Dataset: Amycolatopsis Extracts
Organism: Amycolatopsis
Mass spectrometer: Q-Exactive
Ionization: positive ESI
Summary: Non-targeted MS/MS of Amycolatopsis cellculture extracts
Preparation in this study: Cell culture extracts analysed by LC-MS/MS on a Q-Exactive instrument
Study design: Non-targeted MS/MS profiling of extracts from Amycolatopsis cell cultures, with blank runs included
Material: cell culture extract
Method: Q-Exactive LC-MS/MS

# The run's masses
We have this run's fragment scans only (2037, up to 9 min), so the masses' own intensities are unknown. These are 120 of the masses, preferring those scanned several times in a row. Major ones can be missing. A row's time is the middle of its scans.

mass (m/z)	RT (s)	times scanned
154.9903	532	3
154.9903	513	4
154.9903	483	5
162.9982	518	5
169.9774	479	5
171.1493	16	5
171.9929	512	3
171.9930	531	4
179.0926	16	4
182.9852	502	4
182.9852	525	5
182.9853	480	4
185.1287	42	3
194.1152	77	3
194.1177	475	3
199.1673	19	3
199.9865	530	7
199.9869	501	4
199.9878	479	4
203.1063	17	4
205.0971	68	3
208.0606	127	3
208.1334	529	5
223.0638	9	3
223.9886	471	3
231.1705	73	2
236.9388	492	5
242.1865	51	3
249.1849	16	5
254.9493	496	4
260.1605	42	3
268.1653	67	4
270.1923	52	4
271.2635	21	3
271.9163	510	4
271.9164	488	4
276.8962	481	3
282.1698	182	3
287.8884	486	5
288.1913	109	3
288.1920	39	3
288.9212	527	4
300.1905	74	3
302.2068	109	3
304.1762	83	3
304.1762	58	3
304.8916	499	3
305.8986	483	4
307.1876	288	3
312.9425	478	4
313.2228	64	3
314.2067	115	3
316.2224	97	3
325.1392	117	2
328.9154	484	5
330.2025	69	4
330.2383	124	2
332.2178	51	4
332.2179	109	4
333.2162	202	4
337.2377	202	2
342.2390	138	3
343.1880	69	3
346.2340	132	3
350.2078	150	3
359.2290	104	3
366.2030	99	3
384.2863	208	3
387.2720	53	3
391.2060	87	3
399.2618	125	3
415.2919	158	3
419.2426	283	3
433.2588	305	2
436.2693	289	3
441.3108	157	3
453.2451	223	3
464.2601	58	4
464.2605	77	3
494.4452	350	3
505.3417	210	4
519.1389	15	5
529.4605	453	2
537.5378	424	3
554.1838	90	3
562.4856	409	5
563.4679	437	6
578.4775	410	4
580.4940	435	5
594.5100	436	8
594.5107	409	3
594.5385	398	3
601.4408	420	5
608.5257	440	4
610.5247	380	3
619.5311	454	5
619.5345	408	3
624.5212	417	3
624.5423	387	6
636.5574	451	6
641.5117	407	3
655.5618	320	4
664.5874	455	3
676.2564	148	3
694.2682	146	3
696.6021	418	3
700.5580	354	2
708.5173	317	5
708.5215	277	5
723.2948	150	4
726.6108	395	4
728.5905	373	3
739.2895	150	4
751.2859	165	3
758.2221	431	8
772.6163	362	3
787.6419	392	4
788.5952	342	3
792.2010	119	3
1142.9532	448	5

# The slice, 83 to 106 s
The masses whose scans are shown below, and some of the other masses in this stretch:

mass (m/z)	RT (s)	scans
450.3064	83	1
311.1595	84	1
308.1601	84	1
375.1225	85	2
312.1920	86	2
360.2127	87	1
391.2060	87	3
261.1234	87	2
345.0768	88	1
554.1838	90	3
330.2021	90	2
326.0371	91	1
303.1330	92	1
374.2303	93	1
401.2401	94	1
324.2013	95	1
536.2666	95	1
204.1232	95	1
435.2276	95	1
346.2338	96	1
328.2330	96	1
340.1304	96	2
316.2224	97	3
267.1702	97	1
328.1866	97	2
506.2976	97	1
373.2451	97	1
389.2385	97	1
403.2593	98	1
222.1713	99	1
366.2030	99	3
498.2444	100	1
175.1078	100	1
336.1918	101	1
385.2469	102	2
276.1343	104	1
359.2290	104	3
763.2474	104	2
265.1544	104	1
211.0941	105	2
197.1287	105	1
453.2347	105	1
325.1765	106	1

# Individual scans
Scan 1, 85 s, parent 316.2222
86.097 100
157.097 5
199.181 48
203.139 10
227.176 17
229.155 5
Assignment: Likely formula C15H29N3O4 ([M+H]+, ion C15H30N3O4+). Class: Polypeptides.
Peak formulas, by exact mass: 86.097 C5H12N+; 157.097 C7H13N2O2+; 199.181 C11H23N2O+; 203.139 C9H19N2O3+; 227.176 C12H23N2O2+; 229.155 C11H21N2O3+
Candidates for C15H29N3O4 [M+H]+, with the chance of each: Ile-Ile-Ala, CCC(C)C(N)C(=O)NC(C(=O)NC(C)C(=O)O)C(C)CC 0.09; Leu-Leu-Ala, CC(C)CC(N)C(=O)NC(CC(C)C)C(=O)NC(C)C(=O)O 0.06; Ile-Leu-Ala, CCC(C)C(N)C(=O)NC(CC(C)C)C(=O)NC(C)C(=O)O 0.06; Leu-Ile-Ala, CCC(C)C(NC(=O)C(N)CC(C)C)C(=O)NC(C)C(=O)O 0.05; none of these 0.74

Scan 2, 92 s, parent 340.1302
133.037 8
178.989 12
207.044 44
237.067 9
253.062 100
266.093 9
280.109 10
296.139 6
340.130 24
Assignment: Ranked ion formulas (unconfirmed): C18H18N3O4+, score 0.20. Losses from the precursor: C2H4O2 to 280.109.

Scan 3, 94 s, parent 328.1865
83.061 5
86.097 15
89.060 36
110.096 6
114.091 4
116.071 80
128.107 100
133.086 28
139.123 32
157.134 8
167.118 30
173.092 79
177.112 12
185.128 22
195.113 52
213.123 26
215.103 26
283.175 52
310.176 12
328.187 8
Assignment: Likely formula C15H25N3O5 ([M+H]+, ion C15H26N3O5+).
Peak formulas, by exact mass: 83.061 C4H7N2+; 86.097 C5H12N+; 89.060 C4H9O2+; 110.096 C7H12N+; 114.091 C6H12NO+; 116.071 C5H10NO2+; 128.107 C7H14NO+; 133.086 C6H13O3+; 139.123 C8H15N2+; 157.134 C8H17N2O+; 167.118 C9H15N2O+; 173.092 C7H13N2O3+; 177.112 C8H17O4+; 185.128 C9H17N2O2+; 195.113 C10H15N2O2+; 213.123 C10H17N2O3+; 215.103 C9H15N2O4+; 310.176 C15H24N3O4+; 328.187 C15H26N3O5+ precursor

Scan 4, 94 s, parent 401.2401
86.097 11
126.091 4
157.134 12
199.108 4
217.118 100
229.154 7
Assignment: Likely formula C18H32N4O6 ([M+H]+, ion C18H33N4O6+). Class: Polypeptides.
Peak formulas, by exact mass: 86.097 C5H12N+; 126.091 C7H12NO+; 157.134 C8H17N2O+; 199.108 C9H15N2O3+; 217.118 C9H17N2O4+; 229.154 C11H21N2O3+
Candidates for C18H32N4O6 [M+H]+, with the chance of each: CCC(C)C(NC(=O)C(C)N)C(=O)N1CCCC1C(=O)NC(C(=O)O)C(C)O (in silico) 0.09; CC(C)CC(NC(=O)C(C)N)C(=O)N1CCCC1C(=O)NC(C(=O)O)C(C)O (in silico) 0.08; Ala-Leu-Thr-Pro, CC(C)CC(NC(=O)C(C)N)C(=O)NC(C(=O)N1CCCC1C(=O)O)C(C)O 0.03; none of these 0.80

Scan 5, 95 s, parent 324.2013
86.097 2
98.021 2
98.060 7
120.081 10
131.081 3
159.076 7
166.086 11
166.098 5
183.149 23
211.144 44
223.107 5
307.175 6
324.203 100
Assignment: Losses from the precursor: NH3 to 307.175. Low-mass fragments fit 159.076 C6H11N2O3+, 120.081 C8H10N+. Commonly read as 120.081 (phenylalanine immonium), though other structures fit.

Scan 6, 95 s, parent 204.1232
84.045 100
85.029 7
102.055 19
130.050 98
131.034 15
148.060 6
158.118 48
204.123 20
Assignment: The ion is C9H18NO4+.
Peak formulas, by exact mass: 84.045 C4H6NO+; 85.029 C4H5O2+; 102.055 C4H8NO2+; 130.050 C5H8NO3+; 131.034 C5H7O4+; 148.060 C5H10NO4+; 158.118 C8H16NO2+; 204.123 C9H18NO4+ precursor

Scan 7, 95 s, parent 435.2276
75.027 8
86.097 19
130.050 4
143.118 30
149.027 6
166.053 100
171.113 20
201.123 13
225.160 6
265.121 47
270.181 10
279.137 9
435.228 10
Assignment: Likely formula C18H34N4O6S ([M+H]+, ion C18H35N4O6S+).
Peak formulas, by exact mass: 75.027 C3H7S+; 86.097 C5H12N+; 130.050 C5H8NO3+; 143.118 C7H15N2O+; 149.027 C5H9O3S+; 166.053 C5H12NO3S+; 171.113 C8H15N2O2+; 201.123 C9H17N2O3+; 225.160 C12H21N2O2+; 265.121 C10H21N2O4S+; 270.181 C13H24N3O3+; 279.137 C11H23N2O4S+; 435.228 C18H35N4O6S+ precursor
Candidates for C18H34N4O6S [M+H]+, with the chance of each: CCC(C)C(NC(=O)CN)C(=O)NC(C(=O)NC(CCS(C)=O)C(=O)O)C(C)C (in silico) 0.07; CC(C)CC(NC(=O)CN)C(=O)NC(C(=O)NC(CCS(C)=O)C(=O)O)C(C)C (in silico) 0.03; none of these 0.90

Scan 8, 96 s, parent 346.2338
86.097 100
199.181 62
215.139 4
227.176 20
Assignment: Likely formula C16H31N3O5 ([M+H]+, ion C16H32N3O5+).
Peak formulas, by exact mass: 86.097 C5H12N+; 199.181 C11H23N2O+; 215.139 C10H19N2O3+; 227.176 C12H23N2O2+

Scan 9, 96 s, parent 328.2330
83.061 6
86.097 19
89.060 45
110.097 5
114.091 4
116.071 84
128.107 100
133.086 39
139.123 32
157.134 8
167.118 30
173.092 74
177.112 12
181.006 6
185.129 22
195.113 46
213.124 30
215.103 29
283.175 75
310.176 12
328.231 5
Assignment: Tentative composition C14H34NO7+. Class: Organooxygen compounds. A better scan would help confirm this.
Peak formulas, by exact mass: 89.060 C4H9O2+; 133.086 C6H13O3+; 177.112 C8H17O4+; 283.175 C12H27O7+; 328.231 C14H34NO7+ precursor

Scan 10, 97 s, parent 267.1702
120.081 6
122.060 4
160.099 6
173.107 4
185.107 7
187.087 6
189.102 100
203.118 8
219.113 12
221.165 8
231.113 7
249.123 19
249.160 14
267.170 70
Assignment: Tentative composition C14H23N2O3+.
Peak formulas, by exact mass: 120.081 C8H10N+; 122.060 C7H8NO+; 173.107 C11H13N2+; 185.107 C12H13N2+; 187.087 C11H11N2O+; 189.102 C11H13N2O+; 203.118 C12H15N2O+; 219.113 C12H15N2O2+; 221.165 C13H21N2O+; 249.160 C14H21N2O2+; 267.170 C14H23N2O3+ precursor

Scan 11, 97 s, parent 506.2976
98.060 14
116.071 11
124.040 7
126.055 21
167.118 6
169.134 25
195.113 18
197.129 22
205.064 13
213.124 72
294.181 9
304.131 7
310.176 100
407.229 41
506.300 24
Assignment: Likely formula C25H39N5O6 ([M+H]+, ion C25H40N5O6+). Class: Polypeptides.
Peak formulas, by exact mass: 98.060 C5H8NO+; 116.071 C5H10NO2+; 124.040 C6H6NO2+; 126.055 C6H8NO2+; 167.118 C9H15N2O+; 169.134 C9H17N2O+; 195.113 C10H15N2O2+; 197.129 C10H17N2O2+; 205.064 C15H9O+; 213.124 C10H17N2O3+; 294.181 C15H24N3O3+; 310.176 C15H24N3O4+; 407.229 C20H31N4O5+; 506.300 C25H40N5O6+ precursor
Candidates for C25H39N5O6 [M+H]+, with the chance of each: CC(C)C(N)C(=O)N1CCCC1C(=O)N1CCCC1C(=O)N1CCCC1C(=O)N1CCCC1C(=O)O (in silico) 0.20; none of these 0.80

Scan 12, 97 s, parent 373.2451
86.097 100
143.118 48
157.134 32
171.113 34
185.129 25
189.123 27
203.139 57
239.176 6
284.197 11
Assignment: Likely formula C17H32N4O5 ([M+H]+, ion C17H33N4O5+).
Peak formulas, by exact mass: 86.097 C5H12N+; 143.118 C7H15N2O+; 157.134 C8H17N2O+; 171.113 C8H15N2O2+; 185.129 C9H17N2O2+; 189.123 C8H17N2O3+; 203.139 C9H19N2O3+; 239.176 C13H23N2O2+; 284.197 C14H26N3O3+

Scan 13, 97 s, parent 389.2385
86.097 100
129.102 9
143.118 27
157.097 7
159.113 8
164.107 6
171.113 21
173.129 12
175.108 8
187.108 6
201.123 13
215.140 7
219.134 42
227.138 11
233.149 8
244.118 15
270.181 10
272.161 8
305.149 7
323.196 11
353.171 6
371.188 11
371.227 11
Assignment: Likely formula C17H32N4O6 ([M+H]+, ion C17H33N4O6+).
Peak formulas, by exact mass: 86.097 C5H12N+; 129.102 C6H13N2O+; 143.118 C7H15N2O+; 157.097 C7H13N2O2+; 159.113 C7H15N2O2+; 164.107 C10H14NO+; 171.113 C8H15N2O2+; 173.129 C8H17N2O2+; 175.108 C7H15N2O3+; 187.108 C8H15N2O3+; 201.123 C9H17N2O3+; 215.140 C10H19N2O3+; 219.134 C9H19N2O4+; 227.138 C11H19N2O3+; 233.149 C10H21N2O4+; 244.118 C11H18NO5+; 270.181 C13H24N3O3+; 272.161 C12H22N3O4+

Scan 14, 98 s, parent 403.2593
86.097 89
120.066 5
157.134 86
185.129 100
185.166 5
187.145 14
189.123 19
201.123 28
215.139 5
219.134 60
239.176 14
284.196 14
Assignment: Tentative composition C23H35N2O4+. Another ion of the same compound would help confirm this.
Peak formulas, by exact mass: 86.097 C5H12N+; 120.066 C4H10NO3+; 157.134 C8H17N2O+; 185.129 C9H17N2O2+; 185.166 C10H21N2O+; 187.145 C9H19N2O2+; 189.123 C8H17N2O3+; 201.123 C9H17N2O3+; 215.139 C10H19N2O3+; 219.134 C9H19N2O4+; 239.176 C13H23N2O2+

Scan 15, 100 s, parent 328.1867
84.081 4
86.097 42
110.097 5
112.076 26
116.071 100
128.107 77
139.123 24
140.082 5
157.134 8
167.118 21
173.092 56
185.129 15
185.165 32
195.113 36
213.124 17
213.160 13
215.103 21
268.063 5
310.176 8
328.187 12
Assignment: Likely formula C15H25N3O5 ([M+H]+, ion C15H26N3O5+).
Peak formulas, by exact mass: 84.081 C5H10N+; 86.097 C5H12N+; 110.097 C7H12N+; 112.076 C6H10NO+; 116.071 C5H10NO2+; 128.107 C7H14NO+; 139.123 C8H15N2+; 140.082 C6H10N3O+; 157.134 C8H17N2O+; 167.118 C9H15N2O+; 173.092 C7H13N2O3+; 185.129 C9H17N2O2+; 185.165 C10H21N2O+; 195.113 C10H15N2O2+; 213.124 C10H17N2O3+; 213.160 C11H21N2O2+; 215.103 C9H15N2O4+; 310.176 C15H24N3O4+; 328.187 C15H26N3O5+ precursor

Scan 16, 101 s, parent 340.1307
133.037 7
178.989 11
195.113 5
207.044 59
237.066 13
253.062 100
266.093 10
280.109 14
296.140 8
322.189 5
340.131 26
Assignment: Ranked ion formulas (unconfirmed): C16H23NO5P+, score 0.57. Assuming C16H23NO5P+: peaks explained: 296.140 C15H23NO3P+, 266.093 C13H17NO3P+, 253.062 C12H14O4P+. Losses from the precursor: C2H4O2 to 280.109.

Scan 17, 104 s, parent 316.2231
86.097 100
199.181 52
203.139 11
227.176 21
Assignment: Likely formula C15H29N3O4 ([M+H]+, ion C15H30N3O4+). Class: Polypeptides.
Peak formulas, by exact mass: 86.097 C5H12N+; 199.181 C11H23N2O+; 203.139 C9H19N2O3+; 227.176 C12H23N2O2+
Candidates for C15H29N3O4 [M+H]+, with the chance of each: Ile-Ile-Ala, CCC(C)C(N)C(=O)NC(C(=O)NC(C)C(=O)O)C(C)CC 0.09; Leu-Leu-Ala, CC(C)CC(N)C(=O)NC(CC(C)C)C(=O)NC(C)C(=O)O 0.06; Ile-Leu-Ala, CCC(C)C(N)C(=O)NC(CC(C)C)C(=O)NC(C)C(=O)O 0.06; Leu-Ile-Ala, CCC(C)C(NC(=O)C(N)CC(C)C)C(=O)NC(C)C(=O)O 0.05; none of these 0.74

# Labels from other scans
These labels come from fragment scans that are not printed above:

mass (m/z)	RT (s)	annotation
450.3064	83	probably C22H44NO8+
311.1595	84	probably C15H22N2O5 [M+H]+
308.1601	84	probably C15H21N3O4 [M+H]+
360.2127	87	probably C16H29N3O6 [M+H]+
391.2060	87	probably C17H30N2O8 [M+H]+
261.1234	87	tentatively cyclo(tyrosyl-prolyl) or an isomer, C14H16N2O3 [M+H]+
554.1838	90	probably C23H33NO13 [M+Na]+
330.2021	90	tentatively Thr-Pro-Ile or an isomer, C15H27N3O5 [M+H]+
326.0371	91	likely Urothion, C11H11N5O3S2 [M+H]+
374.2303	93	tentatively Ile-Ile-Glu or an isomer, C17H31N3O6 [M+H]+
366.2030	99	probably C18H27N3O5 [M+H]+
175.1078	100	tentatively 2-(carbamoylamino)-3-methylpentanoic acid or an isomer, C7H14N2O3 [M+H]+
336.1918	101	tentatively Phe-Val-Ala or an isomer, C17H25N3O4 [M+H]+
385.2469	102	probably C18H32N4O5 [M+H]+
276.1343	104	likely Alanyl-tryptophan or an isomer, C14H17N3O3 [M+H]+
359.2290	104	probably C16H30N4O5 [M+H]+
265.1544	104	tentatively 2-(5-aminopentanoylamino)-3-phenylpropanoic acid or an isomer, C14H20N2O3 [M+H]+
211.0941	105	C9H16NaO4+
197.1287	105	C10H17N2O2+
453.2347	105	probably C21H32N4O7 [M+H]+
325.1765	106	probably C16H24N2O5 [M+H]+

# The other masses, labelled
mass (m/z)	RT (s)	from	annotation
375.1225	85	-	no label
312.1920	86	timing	probably [M+H-H2O]+ of the molecule that gives 330.2021 (tentatively Thr-Pro-Ile or an isomer)
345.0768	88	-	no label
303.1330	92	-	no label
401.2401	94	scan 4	probably C18H32N4O6 [M+H]+
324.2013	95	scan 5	no label
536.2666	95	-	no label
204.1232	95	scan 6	C9H18NO4+
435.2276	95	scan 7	probably C18H34N4O6S [M+H]+
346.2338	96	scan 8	probably C16H31N3O5 [M+H]+
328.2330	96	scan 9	tentatively C14H34NO7+
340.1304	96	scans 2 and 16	no label
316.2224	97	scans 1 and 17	probably C15H29N3O4 [M+H]+
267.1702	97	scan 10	tentatively C14H23N2O3+
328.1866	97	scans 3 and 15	probably C15H25N3O5 [M+H]+
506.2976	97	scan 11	probably C25H39N5O6 [M+H]+
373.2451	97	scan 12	probably C17H32N4O5 [M+H]+
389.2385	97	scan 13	probably C17H32N4O6 [M+H]+
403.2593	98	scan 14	tentatively C23H35N2O4+
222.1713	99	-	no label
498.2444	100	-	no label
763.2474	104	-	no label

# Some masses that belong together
- At 90 s, 2 masses probably come from one molecule, tentatively Thr-Pro-Ile or an isomer (C15H27N3O5): 330.2021 [M+H]+ and 312.1920 [M+H-H2O]+.